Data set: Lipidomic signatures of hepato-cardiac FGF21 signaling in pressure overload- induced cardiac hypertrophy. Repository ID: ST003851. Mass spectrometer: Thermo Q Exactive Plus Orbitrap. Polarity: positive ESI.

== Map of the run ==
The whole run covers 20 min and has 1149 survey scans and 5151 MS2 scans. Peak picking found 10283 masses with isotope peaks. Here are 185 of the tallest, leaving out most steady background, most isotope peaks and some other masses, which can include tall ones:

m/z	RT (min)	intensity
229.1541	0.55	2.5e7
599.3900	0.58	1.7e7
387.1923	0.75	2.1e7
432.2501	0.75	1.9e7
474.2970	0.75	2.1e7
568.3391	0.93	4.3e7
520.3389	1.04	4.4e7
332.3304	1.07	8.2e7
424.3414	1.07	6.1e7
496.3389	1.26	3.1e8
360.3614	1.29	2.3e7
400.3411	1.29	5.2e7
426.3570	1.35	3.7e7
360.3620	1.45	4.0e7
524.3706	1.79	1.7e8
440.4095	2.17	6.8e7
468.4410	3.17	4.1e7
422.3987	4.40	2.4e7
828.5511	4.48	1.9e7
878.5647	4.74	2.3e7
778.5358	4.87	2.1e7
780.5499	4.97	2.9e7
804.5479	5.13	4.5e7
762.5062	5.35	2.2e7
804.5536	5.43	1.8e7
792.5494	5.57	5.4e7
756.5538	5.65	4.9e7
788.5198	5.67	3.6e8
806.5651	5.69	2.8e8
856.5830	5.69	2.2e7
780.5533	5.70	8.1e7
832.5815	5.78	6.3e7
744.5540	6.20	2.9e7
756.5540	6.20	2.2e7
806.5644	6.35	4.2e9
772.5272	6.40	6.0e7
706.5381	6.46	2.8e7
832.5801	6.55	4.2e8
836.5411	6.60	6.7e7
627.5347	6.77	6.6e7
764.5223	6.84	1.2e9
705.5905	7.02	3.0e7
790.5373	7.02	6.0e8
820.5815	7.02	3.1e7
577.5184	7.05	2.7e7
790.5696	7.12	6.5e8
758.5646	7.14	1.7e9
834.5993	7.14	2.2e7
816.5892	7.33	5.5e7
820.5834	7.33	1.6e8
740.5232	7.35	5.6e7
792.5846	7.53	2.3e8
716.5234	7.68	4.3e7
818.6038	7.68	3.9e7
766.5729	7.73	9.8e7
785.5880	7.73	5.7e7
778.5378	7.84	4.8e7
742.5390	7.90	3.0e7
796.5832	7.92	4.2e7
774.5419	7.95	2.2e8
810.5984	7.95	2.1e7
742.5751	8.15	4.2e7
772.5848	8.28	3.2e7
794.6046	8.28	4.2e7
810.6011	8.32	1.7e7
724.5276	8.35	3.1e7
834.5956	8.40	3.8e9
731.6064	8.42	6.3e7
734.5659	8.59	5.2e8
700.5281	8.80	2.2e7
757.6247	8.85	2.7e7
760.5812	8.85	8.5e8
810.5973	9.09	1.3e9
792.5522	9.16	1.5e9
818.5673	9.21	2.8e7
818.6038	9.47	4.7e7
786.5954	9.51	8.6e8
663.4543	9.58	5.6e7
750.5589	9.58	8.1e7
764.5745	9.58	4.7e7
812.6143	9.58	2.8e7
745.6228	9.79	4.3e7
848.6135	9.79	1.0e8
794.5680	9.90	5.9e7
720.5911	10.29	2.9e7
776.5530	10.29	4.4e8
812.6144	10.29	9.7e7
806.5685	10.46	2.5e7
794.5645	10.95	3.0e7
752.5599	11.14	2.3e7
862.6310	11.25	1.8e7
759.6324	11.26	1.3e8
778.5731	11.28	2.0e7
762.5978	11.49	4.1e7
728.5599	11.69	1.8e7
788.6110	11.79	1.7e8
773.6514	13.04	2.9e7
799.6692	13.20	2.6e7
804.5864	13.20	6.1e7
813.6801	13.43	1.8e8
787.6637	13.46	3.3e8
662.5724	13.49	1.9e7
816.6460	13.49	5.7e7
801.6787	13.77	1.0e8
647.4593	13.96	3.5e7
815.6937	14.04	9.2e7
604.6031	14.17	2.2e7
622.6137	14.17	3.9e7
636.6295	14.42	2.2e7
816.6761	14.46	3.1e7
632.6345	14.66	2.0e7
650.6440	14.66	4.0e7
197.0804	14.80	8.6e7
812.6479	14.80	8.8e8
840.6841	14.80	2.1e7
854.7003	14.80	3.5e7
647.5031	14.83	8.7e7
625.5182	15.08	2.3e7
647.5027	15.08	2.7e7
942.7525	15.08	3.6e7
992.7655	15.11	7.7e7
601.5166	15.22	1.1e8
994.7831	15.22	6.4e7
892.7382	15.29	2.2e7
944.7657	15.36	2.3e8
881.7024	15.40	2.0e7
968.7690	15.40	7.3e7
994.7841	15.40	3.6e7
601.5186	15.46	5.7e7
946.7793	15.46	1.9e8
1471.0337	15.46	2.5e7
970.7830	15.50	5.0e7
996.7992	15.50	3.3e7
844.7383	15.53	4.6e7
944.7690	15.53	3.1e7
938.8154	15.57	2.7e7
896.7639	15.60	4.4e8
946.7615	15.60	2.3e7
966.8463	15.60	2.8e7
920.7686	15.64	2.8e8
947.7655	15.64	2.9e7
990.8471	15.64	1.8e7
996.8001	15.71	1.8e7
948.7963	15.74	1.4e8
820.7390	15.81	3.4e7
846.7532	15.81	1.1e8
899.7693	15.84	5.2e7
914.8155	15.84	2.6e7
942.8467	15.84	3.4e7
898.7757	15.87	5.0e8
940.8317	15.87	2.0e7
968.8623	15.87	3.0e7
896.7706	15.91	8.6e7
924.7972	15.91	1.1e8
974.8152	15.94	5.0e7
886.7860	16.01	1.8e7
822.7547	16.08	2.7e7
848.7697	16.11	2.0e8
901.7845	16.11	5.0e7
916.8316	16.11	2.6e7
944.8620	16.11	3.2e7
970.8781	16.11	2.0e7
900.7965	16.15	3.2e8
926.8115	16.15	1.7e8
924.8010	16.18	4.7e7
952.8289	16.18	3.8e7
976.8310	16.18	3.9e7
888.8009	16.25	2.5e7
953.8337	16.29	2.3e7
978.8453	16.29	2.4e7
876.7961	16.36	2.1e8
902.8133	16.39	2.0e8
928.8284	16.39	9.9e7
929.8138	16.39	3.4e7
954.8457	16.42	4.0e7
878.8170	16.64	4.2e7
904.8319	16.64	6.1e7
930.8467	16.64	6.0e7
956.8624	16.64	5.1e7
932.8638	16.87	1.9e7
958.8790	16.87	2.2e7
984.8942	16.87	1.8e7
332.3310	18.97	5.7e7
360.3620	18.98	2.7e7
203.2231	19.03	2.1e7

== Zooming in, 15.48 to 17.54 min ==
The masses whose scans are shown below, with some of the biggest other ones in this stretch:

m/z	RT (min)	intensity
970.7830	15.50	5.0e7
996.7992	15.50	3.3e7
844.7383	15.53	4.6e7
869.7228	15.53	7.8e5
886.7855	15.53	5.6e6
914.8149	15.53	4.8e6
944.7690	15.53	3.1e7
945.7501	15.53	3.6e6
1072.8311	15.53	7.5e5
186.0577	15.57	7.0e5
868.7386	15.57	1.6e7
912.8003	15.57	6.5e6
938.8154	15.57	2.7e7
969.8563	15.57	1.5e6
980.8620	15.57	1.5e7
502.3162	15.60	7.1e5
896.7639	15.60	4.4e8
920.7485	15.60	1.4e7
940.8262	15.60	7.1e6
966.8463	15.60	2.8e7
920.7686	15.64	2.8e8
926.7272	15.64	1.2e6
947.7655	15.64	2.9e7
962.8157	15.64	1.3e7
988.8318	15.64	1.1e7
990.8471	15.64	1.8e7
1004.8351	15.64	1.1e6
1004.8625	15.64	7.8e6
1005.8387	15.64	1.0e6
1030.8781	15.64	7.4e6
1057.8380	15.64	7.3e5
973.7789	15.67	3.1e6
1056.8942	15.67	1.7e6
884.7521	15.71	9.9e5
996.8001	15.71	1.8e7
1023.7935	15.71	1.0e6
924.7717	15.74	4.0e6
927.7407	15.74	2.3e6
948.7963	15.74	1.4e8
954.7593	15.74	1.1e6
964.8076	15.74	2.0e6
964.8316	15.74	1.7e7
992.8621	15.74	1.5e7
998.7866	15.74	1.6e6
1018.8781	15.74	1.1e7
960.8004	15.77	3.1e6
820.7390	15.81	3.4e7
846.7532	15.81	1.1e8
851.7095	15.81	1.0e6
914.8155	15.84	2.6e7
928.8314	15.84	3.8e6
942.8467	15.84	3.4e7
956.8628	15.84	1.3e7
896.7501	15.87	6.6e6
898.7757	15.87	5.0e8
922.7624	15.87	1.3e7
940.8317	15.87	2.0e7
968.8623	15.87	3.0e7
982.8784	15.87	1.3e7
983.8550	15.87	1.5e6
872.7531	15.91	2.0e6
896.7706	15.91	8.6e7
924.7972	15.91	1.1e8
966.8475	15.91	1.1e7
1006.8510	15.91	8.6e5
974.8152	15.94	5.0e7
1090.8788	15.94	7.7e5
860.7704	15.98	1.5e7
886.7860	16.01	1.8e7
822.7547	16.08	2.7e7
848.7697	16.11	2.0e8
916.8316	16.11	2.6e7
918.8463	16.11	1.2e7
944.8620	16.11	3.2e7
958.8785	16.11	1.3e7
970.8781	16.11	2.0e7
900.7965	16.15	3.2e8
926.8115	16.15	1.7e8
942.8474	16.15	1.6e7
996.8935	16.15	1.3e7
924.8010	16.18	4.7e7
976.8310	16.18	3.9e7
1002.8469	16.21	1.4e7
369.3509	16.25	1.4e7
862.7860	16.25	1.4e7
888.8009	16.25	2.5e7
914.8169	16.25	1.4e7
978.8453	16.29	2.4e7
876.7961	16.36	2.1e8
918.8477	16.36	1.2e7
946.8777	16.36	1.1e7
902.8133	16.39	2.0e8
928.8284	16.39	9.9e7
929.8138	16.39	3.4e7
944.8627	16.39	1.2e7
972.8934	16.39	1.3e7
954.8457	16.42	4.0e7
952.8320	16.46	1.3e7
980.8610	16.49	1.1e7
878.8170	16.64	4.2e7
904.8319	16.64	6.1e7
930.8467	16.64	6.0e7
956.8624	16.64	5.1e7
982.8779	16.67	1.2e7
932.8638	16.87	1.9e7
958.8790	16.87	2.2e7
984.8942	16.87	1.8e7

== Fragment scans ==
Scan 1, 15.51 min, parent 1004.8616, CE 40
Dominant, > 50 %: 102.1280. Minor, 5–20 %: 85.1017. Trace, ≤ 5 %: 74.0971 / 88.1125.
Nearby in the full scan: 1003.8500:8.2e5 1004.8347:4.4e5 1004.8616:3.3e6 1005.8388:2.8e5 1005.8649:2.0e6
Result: Best ion formula, uncertain: C65H114NO6+. (p = 0.80). Class: Glycerolipids.
Annotated peaks:
m/z 85.1017 C6H13+

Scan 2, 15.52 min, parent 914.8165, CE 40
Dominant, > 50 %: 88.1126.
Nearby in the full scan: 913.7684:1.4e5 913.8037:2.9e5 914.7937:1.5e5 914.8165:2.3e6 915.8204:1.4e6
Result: Best ion formula, uncertain: C58H108NO6+. (p = 0.79)

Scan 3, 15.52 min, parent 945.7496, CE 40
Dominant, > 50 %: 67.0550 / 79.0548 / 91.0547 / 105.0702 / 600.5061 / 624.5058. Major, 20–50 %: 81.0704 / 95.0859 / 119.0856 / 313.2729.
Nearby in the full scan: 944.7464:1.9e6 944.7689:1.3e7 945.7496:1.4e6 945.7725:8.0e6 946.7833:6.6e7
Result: Fragments with one fitting formula: 119.0856 C9H11+, 105.0702 C8H9+, 95.0859 C7H11+, 91.0547 C7H7+, 81.0704 C6H9+, 79.0548 C6H7+, 67.0550 C5H7+. Formula: undetermined. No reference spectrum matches. The spectrum may be mixed.

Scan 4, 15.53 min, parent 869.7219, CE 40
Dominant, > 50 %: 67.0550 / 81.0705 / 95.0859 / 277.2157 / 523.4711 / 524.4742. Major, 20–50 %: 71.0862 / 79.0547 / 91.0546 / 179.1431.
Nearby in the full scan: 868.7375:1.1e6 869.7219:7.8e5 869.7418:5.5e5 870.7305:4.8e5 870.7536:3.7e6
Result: Fragments with one fitting formula: 95.0859 C7H11+, 91.0546 C7H7+, 81.0705 C6H9+, 79.0547 C6H7+, 71.0862 C5H11+, 67.0550 C5H7+. Formula: undetermined. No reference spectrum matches.

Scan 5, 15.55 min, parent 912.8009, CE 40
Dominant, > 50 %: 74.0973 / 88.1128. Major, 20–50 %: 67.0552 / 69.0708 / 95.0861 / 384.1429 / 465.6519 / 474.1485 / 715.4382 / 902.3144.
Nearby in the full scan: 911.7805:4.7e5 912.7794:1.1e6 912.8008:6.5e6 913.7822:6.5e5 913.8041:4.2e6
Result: Best ion formula, uncertain: C58H106NO6+. (p = 0.80).
Annotated peaks:
m/z 67.0552 C5H7+
m/z 69.0708 C5H9+
m/z 74.0973 C4H12N+
m/z 88.1128 C5H14N+
m/z 95.0861 C7H11+

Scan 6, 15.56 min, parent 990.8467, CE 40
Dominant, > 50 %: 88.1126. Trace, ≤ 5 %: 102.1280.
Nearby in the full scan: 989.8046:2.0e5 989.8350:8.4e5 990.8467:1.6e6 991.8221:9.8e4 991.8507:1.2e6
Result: Best ion formula, uncertain: C64H112NO6+. (p = 0.83)

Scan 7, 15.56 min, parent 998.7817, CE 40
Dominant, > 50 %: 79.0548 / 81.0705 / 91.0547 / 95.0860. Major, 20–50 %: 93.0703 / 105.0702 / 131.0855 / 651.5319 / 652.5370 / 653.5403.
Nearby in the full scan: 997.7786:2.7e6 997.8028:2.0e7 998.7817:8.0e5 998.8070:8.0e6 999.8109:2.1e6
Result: Fragments with one fitting formula: 131.0855 C10H11+, 105.0702 C8H9+, 95.0860 C7H11+, 93.0703 C7H9+, 91.0547 C7H7+, 81.0705 C6H9+, 79.0548 C6H7+. Formula: undetermined. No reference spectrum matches. The spectrum may be mixed.

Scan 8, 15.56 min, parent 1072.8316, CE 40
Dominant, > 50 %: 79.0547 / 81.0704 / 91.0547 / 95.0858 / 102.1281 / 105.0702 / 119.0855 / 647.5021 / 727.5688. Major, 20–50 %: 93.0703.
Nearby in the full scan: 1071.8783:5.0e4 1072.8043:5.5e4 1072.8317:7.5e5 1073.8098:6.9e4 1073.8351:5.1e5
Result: Fragments with one fitting formula: 119.0855 C9H11+, 105.0702 C8H9+, 102.1281 C6H16N+, 95.0858 C7H11+, 93.0703 C7H9+, 91.0547 C7H7+, 81.0704 C6H9+, 79.0547 C6H7+. Formula: undetermined. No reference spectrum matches.

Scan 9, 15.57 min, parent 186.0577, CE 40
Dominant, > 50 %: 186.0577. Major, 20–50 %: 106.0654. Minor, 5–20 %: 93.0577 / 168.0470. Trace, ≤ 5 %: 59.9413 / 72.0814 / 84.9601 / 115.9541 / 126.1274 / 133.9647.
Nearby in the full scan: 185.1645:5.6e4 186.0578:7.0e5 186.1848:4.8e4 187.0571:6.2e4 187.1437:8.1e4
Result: Best ion formula, uncertain: C8H12NO2S+. The call may need more than this one scan. (p = 0.61).
Annotated peaks:
m/z 93.0577 C6H7N+•
m/z 106.0654 C7H8N+ loss of CH4O2S
m/z 186.0577 C8H12NO2S+ (precursor)

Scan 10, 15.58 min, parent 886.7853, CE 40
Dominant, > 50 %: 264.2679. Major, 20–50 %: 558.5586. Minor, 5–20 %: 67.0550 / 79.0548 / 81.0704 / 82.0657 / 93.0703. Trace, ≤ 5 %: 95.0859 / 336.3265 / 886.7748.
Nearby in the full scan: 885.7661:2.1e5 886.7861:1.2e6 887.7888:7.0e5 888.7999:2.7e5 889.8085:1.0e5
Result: The ion is C56H104NO6+. This scan alone may not settle the call. (p = 0.90).
Annotated peaks:
m/z 67.0550 C5H7+
m/z 79.0548 C6H7+
m/z 81.0704 C6H9+
m/z 93.0703 C7H9+
m/z 95.0859 C7H11+
m/z 264.2679 C18H34N+

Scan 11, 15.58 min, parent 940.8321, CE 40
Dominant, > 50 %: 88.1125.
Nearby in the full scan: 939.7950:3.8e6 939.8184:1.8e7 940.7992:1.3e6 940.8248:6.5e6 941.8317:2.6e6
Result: Best ion formula, uncertain: C60H110NO6+. This scan alone may not settle the call. (p = 0.71)

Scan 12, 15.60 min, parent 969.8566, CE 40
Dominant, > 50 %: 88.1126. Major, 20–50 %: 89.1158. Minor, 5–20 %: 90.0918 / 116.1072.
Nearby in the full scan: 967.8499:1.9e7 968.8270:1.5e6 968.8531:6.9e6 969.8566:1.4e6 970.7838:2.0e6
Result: Best ion formula, uncertain: C61H113N2O6+. Another ion of the same compound would help confirm this. (p = 0.86).
Annotated peaks:
m/z 88.1126 C5H14N+
m/z 90.0918 C4H12NO+
m/z 116.1072 C6H14NO+

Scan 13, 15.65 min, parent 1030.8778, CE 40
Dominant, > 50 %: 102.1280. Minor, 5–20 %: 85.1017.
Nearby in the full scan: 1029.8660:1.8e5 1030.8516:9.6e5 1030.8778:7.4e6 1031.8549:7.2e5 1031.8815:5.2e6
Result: Best ion formula, uncertain: C67H116NO6+. The call may need more than this one scan. (p = 0.79).
Annotated peaks:
m/z 85.1017 C6H13+

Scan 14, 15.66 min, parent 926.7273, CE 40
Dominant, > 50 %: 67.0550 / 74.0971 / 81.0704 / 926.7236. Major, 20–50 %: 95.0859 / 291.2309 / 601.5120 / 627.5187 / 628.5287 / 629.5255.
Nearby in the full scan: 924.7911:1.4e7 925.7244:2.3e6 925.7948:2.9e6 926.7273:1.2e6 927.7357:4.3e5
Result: Best ion formula, uncertain: C59H98NaO6+.

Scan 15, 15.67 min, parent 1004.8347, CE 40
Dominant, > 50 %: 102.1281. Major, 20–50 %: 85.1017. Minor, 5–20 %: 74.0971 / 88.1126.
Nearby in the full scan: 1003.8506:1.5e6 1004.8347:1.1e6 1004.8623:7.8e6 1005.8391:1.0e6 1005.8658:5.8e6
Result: Fragments with one fitting formula: 102.1281 C6H16N+, 88.1126 C5H14N+, 85.1017 C6H13+, 74.0971 C4H12N+. Formula: undetermined. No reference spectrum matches. The spectrum may be mixed.

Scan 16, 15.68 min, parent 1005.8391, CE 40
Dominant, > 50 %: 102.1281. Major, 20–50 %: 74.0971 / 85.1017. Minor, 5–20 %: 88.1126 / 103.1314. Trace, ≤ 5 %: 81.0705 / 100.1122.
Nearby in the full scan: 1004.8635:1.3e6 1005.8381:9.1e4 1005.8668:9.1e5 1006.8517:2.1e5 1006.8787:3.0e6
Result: Fragments with one fitting formula: 102.1281 C6H16N+, 88.1126 C5H14N+, 85.1017 C6H13+, 74.0971 C4H12N+. Formula: undetermined. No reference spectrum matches. The spectrum may be mixed.

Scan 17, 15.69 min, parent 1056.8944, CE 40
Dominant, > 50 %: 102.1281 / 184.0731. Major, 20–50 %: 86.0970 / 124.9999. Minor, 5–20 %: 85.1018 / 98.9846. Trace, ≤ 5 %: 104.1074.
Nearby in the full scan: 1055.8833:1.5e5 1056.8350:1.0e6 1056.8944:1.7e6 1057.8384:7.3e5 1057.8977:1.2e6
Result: Fragments with one fitting formula: 102.1281 C6H16N+, 86.0970 C5H12N+, 85.1018 C6H13+. Formula: undetermined. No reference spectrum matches.

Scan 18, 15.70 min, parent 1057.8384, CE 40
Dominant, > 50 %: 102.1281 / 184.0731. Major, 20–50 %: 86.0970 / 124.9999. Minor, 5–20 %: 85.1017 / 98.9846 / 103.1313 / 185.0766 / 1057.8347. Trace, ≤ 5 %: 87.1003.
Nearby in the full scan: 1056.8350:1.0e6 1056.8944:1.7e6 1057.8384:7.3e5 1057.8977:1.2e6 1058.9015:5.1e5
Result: Likely the lipid PC 56:7 (C64H114NO8P, [M+H]+). The selected precursor is its M+1 isotope peak. (p = 0.83) The spectrum may be mixed.

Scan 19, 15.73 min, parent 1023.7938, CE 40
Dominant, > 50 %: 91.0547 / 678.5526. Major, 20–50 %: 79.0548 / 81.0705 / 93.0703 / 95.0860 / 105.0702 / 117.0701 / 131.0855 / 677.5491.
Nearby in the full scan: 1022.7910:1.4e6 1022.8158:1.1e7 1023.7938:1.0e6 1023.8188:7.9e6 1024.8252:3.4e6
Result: Fragments with one fitting formula: 131.0855 C10H11+, 117.0701 C9H9+, 105.0702 C8H9+, 95.0860 C7H11+, 93.0703 C7H9+, 91.0547 C7H7+, 81.0705 C6H9+, 79.0548 C6H7+. Formula: undetermined. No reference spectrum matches. The spectrum may be mixed.

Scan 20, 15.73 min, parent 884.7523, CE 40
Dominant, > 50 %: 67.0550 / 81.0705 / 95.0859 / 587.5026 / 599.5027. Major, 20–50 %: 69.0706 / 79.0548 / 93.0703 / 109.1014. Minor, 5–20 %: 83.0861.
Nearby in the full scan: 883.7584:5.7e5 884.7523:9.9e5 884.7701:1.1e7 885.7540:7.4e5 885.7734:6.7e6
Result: Fragments with one fitting formula: 109.1014 C8H13+, 95.0859 C7H11+, 93.0703 C7H9+, 83.0861 C6H11+, 81.0705 C6H9+, 79.0548 C6H7+, 69.0706 C5H9+, 67.0550 C5H7+. Formula: undetermined. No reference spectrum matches. The spectrum may be mixed.

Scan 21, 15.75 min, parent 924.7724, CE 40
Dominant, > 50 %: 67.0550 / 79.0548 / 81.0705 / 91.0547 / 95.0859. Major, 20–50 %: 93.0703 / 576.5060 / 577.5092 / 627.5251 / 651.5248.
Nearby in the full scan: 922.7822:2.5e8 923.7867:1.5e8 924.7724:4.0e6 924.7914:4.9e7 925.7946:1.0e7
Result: Fragments with one fitting formula: 95.0859 C7H11+, 93.0703 C7H9+, 91.0547 C7H7+, 81.0705 C6H9+, 79.0548 C6H7+, 67.0550 C5H7+. Formula: undetermined. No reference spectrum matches. The spectrum may be mixed.

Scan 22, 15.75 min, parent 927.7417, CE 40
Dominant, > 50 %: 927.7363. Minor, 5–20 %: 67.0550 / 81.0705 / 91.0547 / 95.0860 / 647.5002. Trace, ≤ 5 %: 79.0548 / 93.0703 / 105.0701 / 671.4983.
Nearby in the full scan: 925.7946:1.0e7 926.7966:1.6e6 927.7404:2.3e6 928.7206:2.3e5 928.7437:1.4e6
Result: Fragments with one fitting formula: 105.0701 C8H9+, 95.0860 C7H11+, 93.0703 C7H9+, 91.0547 C7H7+, 81.0705 C6H9+, 79.0548 C6H7+, 67.0550 C5H7+. Formula: undetermined. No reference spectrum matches.

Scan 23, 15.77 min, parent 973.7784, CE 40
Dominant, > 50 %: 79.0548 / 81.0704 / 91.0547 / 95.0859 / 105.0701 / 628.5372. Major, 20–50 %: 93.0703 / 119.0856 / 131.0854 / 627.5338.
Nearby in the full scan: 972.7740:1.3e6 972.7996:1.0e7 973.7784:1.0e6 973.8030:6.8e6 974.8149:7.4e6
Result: Fragments with one fitting formula: 131.0854 C10H11+, 119.0856 C9H11+, 105.0701 C8H9+, 95.0859 C7H11+, 93.0703 C7H9+, 91.0547 C7H7+, 81.0704 C6H9+, 79.0548 C6H7+. Formula: undetermined. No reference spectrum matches. The spectrum may be mixed.

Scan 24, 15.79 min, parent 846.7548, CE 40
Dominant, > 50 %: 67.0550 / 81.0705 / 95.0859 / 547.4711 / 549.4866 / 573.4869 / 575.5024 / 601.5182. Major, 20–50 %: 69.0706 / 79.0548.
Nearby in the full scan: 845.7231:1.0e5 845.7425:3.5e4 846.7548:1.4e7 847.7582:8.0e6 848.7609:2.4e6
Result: Lipid: TG 50:3 (C53H96O6, [M+NH4]+). Sum composition; the individual chains are not resolved.
Annotated peaks:
m/z 67.0550 C5H7+
m/z 69.0706 C5H9+
m/z 79.0548 C6H7+
m/z 81.0705 C6H9+
m/z 95.0859 C7H11+
m/z 547.4711 C35H63O4+
m/z 549.4866 C35H65O4+
m/z 573.4869 C37H65O4+
m/z 575.5024 C37H67O4+
m/z 601.5182 C39H69O4+

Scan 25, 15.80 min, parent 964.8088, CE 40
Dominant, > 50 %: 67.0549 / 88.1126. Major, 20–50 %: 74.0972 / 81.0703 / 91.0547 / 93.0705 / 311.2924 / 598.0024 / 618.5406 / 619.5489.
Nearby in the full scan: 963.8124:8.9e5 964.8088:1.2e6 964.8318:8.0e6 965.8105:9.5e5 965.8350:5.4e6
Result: Fragments with one fitting formula: 93.0705 C7H9+, 91.0547 C7H7+, 88.1126 C5H14N+, 81.0703 C6H9+, 74.0972 C4H12N+, 67.0549 C5H7+. Formula: undetermined. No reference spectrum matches. The spectrum may be mixed.

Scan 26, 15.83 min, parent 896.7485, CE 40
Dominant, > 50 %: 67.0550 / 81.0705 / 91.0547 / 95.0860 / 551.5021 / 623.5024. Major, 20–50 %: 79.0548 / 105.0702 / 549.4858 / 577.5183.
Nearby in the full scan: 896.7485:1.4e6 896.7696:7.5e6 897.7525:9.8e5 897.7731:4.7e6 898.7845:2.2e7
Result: Fragments with one fitting formula: 105.0702 C8H9+, 95.0860 C7H11+, 91.0547 C7H7+, 81.0705 C6H9+, 79.0548 C6H7+, 67.0550 C5H7+. Formula: undetermined. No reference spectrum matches. The spectrum may be mixed.

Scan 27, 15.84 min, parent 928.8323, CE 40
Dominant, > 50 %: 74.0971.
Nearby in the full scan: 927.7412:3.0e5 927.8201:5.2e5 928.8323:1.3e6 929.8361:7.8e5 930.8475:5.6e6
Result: Best ion formula, uncertain: C59H110NO6+. This scan alone may not settle the call. (p = 0.80)

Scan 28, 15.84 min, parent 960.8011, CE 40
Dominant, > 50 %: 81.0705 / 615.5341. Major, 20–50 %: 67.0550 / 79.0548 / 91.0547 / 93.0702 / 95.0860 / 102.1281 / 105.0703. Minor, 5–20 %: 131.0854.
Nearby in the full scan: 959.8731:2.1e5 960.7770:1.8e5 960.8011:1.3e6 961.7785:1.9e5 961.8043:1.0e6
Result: Best ion formula, uncertain: C62H106NO6+. (p = 0.77).
Annotated peaks:
m/z 67.0550 C5H7+
m/z 79.0548 C6H7+
m/z 81.0705 C6H9+
m/z 91.0547 C7H7+
m/z 93.0702 C7H9+
m/z 95.0860 C7H11+
m/z 105.0703 C8H9+
m/z 131.0854 C10H11+
m/z 615.5341 C40H71O4+

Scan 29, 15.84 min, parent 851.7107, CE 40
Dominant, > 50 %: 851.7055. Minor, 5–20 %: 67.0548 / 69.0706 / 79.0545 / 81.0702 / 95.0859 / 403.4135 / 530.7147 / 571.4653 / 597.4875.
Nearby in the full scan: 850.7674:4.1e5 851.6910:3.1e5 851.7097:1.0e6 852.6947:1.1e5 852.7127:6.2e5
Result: Comes out with scan 24, and together they fit one molecule, C53H96O6, as [M+NH4]+ there and [M+Na]+ here. Going by this scan only: Fragments with one fitting formula: 95.0859 C7H11+, 81.0702 C6H9+, 79.0545 C6H7+, 69.0706 C5H9+, 67.0548 C5H7+. Formula: undetermined. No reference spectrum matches.

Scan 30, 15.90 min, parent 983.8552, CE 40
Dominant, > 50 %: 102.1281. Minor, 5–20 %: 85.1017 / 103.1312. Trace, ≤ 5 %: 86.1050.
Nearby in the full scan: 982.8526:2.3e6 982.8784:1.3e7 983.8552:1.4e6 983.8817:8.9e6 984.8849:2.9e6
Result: Fragments with one fitting formula: 102.1281 C6H16N+, 85.1017 C6H13+. Formula: undetermined. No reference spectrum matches. The spectrum may be mixed.

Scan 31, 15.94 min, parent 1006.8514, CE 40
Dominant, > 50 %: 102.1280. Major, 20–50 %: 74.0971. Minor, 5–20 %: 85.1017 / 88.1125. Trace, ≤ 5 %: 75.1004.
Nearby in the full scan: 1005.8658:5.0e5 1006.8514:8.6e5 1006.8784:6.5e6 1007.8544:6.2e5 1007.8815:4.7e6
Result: Fragments with one fitting formula: 102.1280 C6H16N+, 88.1125 C5H14N+, 85.1017 C6H13+, 74.0971 C4H12N+. Formula: undetermined. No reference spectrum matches. The spectrum may be mixed.

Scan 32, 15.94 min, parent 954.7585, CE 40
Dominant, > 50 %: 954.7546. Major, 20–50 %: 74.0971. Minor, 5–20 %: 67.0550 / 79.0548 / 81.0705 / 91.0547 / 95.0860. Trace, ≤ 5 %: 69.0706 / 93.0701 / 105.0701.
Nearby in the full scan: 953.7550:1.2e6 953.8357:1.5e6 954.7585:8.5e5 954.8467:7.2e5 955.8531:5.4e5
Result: The ion is C61H102NaO6+. (p = 0.90) Class: Glycerolipids. The selected precursor is its M+1 isotope peak. The spectrum may be mixed.

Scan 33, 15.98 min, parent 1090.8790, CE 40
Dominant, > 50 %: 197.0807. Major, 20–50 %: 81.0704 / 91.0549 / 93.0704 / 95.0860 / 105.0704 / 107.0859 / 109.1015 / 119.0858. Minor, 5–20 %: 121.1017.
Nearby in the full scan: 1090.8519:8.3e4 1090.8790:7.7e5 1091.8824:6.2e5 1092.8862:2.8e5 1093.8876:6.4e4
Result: Fragments with one fitting formula: 121.1017 C9H13+, 119.0858 C9H11+, 109.1015 C8H13+, 107.0859 C8H11+, 105.0704 C8H9+, 95.0860 C7H11+, 93.0704 C7H9+, 91.0549 C7H7+, 81.0704 C6H9+. Formula: undetermined. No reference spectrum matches.

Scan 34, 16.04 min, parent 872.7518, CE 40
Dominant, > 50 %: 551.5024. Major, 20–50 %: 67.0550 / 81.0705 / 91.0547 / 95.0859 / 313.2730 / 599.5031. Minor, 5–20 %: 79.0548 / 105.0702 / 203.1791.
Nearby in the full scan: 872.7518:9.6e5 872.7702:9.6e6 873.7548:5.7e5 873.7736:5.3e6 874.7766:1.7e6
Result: Fragments with one fitting formula: 105.0702 C8H9+, 95.0859 C7H11+, 91.0547 C7H7+, 81.0705 C6H9+, 79.0548 C6H7+, 67.0550 C5H7+. Formula: undetermined. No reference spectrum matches. The spectrum may be mixed.

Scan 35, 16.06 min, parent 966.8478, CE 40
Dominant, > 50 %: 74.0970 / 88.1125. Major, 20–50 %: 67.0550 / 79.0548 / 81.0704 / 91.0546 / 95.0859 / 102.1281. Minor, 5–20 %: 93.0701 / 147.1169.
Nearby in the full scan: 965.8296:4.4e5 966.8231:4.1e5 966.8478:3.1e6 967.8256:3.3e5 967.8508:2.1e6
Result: Best ion formula, uncertain: C62H112NO6+. (p = 0.89). Class: Glycerolipids.
Annotated peaks:
m/z 67.0550 C5H7+
m/z 79.0548 C6H7+
m/z 81.0704 C6H9+
m/z 91.0546 C7H7+
m/z 93.0701 C7H9+
m/z 95.0859 C7H11+
m/z 147.1169 C11H15+

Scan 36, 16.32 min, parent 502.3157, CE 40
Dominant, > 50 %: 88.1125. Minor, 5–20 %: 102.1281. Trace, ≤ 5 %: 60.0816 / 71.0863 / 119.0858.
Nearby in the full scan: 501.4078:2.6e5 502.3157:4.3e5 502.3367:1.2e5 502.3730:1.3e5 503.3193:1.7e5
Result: Best ion formula, uncertain: C29H44NO6+. The call may need more than this one scan. (p = 0.76)

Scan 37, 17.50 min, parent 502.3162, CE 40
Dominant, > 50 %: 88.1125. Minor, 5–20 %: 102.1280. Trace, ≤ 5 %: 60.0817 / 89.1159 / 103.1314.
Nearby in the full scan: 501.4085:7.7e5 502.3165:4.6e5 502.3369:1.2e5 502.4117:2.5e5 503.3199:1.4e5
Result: Best ion formula, uncertain: C29H44NO6+. The call may need more than this one scan. (p = 0.79) The spectrum may be mixed.

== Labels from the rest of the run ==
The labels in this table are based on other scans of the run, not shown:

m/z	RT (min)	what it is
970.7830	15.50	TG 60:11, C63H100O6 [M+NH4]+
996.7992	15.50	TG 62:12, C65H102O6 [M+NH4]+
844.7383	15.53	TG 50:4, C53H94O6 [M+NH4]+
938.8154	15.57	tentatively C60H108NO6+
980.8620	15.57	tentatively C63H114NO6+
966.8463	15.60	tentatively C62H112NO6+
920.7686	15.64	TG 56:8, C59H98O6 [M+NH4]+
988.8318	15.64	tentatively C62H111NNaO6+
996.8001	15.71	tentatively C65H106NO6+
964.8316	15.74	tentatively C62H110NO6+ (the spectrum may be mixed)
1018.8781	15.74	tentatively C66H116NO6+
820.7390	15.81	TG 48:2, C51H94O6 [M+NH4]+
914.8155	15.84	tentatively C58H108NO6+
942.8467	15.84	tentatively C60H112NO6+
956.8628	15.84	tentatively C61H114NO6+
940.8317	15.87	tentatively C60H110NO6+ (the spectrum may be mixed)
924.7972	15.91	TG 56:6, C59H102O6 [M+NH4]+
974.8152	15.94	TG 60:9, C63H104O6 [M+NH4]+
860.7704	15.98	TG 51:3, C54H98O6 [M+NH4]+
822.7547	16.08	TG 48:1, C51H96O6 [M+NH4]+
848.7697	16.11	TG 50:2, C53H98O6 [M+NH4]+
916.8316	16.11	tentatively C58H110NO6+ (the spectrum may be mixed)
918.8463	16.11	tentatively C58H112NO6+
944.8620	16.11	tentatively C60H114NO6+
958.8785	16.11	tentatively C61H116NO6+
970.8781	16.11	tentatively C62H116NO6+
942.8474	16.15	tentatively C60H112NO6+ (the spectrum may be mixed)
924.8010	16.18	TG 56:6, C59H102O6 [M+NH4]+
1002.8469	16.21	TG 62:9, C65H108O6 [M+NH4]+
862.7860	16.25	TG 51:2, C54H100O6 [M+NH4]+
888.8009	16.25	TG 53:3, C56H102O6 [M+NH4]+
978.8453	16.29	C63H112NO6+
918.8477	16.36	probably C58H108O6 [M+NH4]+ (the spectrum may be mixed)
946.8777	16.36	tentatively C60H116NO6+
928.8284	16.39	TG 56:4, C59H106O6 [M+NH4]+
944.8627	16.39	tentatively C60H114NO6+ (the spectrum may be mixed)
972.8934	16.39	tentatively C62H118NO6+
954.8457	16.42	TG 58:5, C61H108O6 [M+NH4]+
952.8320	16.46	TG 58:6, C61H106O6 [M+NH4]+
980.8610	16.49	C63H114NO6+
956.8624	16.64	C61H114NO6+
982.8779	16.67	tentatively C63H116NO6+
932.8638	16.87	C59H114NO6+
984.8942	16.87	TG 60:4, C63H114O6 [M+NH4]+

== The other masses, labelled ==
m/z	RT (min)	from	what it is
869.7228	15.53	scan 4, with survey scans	probably an isotope peak of 868.7208
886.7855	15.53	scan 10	probably C56H104NO6+
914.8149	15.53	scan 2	tentatively C58H108NO6+
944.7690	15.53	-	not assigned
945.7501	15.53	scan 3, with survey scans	probably an isotope peak of 944.7471
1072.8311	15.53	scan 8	not assigned
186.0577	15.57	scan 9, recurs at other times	tentatively C8H12NO2S+ (perhaps background, or a peak's tail)
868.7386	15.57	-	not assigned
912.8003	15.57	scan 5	tentatively C58H106NO6+
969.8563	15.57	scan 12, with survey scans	probably an isotope peak of 966.8463, and not the ion that its scan alone suggests
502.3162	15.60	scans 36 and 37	tentatively C29H44NO6+
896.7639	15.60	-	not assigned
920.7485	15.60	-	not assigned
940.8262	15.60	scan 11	tentatively C60H110NO6+
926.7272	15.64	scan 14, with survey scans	probably an isotope peak of 925.7242
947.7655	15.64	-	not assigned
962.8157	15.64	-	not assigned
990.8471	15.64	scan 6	tentatively C64H112NO6+
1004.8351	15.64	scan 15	not assigned
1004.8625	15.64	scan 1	tentatively C65H114NO6+
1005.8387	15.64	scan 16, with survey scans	probably an isotope peak of 1004.8351
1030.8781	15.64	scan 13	tentatively C67H116NO6+
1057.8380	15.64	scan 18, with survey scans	probably an isotope peak of 1056.8344
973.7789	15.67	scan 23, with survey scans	probably an isotope peak of 972.7762
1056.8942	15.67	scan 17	not assigned
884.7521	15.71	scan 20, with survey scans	probably an isotope peak of 882.7549
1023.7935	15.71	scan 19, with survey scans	probably an isotope peak of 1022.7906
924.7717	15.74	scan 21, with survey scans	probably an isotope peak of 922.7827
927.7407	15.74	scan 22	not assigned
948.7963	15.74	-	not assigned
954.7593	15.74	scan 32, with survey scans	probably an isotope peak of 953.7556
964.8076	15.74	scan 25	not assigned
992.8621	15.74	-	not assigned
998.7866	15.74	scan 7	not assigned
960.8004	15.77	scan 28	tentatively C62H106NO6+
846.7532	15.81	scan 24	TG 50:3, C53H96O6 [M+NH4]+
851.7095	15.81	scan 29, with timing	probably [M+Na]+ of the molecule that gives 846.7532 (TG 50:3)
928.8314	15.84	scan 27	tentatively C59H110NO6+
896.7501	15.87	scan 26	not assigned
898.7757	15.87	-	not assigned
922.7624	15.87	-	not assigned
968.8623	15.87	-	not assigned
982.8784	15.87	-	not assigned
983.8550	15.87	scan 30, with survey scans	probably an isotope peak of 982.8520
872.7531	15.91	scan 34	not assigned
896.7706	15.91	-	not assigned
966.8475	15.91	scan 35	tentatively C62H112NO6+
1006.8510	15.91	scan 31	not assigned
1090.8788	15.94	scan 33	not assigned
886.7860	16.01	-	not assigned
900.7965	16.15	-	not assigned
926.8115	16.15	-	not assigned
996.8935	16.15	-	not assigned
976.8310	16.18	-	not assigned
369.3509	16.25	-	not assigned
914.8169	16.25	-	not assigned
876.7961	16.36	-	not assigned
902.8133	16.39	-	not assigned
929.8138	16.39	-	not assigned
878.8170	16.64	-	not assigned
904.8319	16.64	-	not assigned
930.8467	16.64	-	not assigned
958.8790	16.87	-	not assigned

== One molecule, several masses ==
- At 15.81 min, 2 masses probably come from one molecule, TG 50:3 (C53H96O6): 846.7532 [M+NH4]+ and 851.7095 [M+Na]+.